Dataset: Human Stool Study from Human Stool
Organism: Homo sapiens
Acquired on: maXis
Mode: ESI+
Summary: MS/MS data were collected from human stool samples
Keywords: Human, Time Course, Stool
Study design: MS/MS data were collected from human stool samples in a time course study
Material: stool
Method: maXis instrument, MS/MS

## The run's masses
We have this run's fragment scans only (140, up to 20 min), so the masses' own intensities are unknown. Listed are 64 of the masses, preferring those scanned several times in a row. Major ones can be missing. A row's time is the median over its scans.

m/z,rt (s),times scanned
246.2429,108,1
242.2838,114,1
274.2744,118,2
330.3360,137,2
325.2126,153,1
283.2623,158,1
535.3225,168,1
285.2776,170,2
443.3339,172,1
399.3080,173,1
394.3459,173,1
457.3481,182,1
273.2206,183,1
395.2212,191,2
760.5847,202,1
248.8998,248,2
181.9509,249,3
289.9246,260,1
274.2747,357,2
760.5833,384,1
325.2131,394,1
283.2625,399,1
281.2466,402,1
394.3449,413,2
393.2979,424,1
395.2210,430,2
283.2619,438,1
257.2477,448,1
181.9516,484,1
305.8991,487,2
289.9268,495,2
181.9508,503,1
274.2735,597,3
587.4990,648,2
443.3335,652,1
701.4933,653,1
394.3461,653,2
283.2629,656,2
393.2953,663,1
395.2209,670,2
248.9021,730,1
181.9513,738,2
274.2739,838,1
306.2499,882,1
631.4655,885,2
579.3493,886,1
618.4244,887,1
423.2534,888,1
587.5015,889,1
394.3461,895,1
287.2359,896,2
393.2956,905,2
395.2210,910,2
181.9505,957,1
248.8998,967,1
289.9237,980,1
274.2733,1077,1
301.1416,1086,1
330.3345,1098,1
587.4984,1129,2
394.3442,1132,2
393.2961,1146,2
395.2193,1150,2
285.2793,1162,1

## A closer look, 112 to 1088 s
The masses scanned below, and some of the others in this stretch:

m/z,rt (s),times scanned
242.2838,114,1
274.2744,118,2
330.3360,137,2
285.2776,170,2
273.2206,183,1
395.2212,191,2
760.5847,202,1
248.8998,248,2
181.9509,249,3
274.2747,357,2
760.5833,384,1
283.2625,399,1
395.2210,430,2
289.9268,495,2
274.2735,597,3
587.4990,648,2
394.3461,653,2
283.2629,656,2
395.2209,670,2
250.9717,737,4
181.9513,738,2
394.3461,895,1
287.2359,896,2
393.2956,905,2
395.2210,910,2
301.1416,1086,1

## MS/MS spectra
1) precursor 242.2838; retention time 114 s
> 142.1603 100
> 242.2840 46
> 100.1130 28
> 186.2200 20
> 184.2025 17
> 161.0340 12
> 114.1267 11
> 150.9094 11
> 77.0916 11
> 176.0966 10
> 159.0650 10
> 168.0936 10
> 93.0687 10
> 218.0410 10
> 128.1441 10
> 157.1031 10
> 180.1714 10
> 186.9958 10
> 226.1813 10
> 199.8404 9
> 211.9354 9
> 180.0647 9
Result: Tentatively Tetrabutylammonium, CCCC[N+](CCCC)(CCCC)CCCC (C16H36N, [M]+). Confidence 0.61.
Peak assignments:
  100.1130 C6H14N+
  114.1267 C7H16N+
  128.1441 C8H18N+
  142.1603 C9H20N+
  186.2200 C12H28N+
  242.2840 C16H36N+ (precursor)
Chance of each structure:
  Tetrabutylammonium, CCCC[N+](CCCC)(CCCC)CCCC as [M]+ 61%
  Hexadecylamine, CCCCCCCCCCCCCCCCN as [M+H]+ 6%
  tributyl(2-methylpropyl)azanium, CCCC[N+](CCCC)(CCCC)CC(C)C as [M]+ 5%
  dipentyl(dipropyl)azanium, CCCCC[N+](CCC)(CCC)CCCCC as [M]+ 3%
  other 25%

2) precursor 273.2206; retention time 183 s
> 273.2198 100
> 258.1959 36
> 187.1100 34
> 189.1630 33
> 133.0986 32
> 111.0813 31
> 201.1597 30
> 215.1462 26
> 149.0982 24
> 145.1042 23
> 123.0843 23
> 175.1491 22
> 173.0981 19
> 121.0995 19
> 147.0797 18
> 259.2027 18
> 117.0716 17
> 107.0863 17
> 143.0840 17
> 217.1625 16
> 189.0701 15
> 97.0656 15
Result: Ion formula probably C19H29O+.

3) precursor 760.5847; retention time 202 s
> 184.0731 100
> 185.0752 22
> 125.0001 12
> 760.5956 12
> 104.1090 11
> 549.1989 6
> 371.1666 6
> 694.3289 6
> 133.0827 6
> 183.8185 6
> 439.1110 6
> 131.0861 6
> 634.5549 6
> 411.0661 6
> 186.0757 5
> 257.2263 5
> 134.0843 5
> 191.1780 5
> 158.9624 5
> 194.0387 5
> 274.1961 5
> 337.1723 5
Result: Lipid: PC 34:1 (C42H82NO8P, [M+H]+).
Peak assignments:
  125.0001 C2H6O4P+
  131.0861 C10H11+
  184.0731 C5H15NO4P+
  191.1780 C14H23+
  257.2263 C19H29+

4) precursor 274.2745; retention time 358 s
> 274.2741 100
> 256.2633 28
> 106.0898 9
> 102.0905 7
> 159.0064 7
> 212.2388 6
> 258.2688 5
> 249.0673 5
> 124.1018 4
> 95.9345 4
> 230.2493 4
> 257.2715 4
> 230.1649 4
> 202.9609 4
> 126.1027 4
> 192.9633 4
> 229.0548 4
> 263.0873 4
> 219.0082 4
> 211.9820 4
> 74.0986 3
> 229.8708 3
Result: Ion formula probably C16H36NO2+.

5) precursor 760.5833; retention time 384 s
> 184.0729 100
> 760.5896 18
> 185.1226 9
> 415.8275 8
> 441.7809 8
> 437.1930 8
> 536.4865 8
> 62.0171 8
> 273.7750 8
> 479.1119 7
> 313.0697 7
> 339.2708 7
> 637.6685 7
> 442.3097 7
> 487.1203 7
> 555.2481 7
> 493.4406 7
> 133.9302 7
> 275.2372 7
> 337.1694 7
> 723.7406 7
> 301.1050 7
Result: phosphatidylcholine; PC 34:1; C42H82NO8P; [M+H]+.
Peak assignments:
  184.0729 C5H15NO4P+
  275.2372 C19H31O+
  339.2708 C24H35O+
  442.3097 C24H45NO4P+
  493.4406 C28H62O4P+
  536.4865 C30H67NO4P+
  760.5896 C42H83NO8P+ (precursor)

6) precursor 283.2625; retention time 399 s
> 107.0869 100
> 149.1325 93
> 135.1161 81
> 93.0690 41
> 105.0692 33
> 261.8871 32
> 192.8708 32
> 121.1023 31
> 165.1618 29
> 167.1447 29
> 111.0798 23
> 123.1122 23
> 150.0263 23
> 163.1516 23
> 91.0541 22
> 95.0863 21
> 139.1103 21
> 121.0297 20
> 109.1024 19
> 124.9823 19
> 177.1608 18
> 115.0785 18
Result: The ion is C18H35O2+. Confidence 0.93.
Peak assignments:
  91.0541 C7H7+
  93.0690 C7H9+
  95.0863 C7H11+
  105.0692 C8H9+
  107.0869 C8H11+
  109.1024 C8H13+
  111.0798 C7H11O+
  121.1023 C9H13+
  135.1161 C10H15+
  139.1103 C9H15O+
  149.1325 C11H17+
  167.1447 C11H19O+

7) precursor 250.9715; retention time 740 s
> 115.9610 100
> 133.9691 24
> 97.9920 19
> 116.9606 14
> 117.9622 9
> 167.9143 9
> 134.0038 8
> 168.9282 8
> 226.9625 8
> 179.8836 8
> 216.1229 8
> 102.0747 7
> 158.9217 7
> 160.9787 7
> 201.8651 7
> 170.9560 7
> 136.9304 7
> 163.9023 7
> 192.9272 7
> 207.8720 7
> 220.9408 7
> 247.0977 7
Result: Formula candidates: C7H8ClN2O2S2+ 0.08. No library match.

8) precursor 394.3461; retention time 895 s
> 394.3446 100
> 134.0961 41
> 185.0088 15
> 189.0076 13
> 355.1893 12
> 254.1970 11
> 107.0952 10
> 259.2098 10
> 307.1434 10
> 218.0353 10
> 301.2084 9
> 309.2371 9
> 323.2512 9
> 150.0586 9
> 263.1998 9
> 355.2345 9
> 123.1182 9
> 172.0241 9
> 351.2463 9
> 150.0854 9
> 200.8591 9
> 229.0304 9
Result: Ion formula probably C28H44N+. A better scan would help confirm this.

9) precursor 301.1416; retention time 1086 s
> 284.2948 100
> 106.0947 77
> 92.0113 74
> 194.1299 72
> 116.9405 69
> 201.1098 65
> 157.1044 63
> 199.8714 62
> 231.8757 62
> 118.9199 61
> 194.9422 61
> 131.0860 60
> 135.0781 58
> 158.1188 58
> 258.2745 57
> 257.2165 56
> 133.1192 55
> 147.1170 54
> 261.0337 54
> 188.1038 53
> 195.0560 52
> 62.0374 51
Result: Ion formula probably C13H21N2O6+. This spectrum alone may not be enough to confirm it. Much of the strong signal is not assigned to this ion.

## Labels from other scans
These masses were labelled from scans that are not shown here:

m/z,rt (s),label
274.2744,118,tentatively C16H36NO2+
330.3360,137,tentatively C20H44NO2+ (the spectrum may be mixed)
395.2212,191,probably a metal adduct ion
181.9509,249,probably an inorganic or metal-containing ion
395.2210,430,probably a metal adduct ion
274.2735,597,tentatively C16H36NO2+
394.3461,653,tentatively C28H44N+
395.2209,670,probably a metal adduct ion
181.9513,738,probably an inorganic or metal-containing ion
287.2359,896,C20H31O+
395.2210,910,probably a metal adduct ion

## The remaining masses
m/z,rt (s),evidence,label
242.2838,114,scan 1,"tentatively Tetrabutylammonium, C16H36N [M]+, usually a lab contaminant"
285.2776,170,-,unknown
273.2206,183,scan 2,tentatively C19H29O+
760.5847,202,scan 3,"PC 34:1, C42H82NO8P [M+H]+"
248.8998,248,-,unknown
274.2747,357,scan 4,tentatively C16H36NO2+
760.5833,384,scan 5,"PC 34:1, C42H82NO8P [M+H]+"
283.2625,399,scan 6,C18H35O2+
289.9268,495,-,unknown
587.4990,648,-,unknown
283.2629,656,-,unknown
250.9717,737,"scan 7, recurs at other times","unknown (perhaps background, or a peak's tail)"
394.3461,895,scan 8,tentatively C28H44N+
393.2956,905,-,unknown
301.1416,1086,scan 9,tentatively C13H21N2O6+ (the spectrum may be mixed)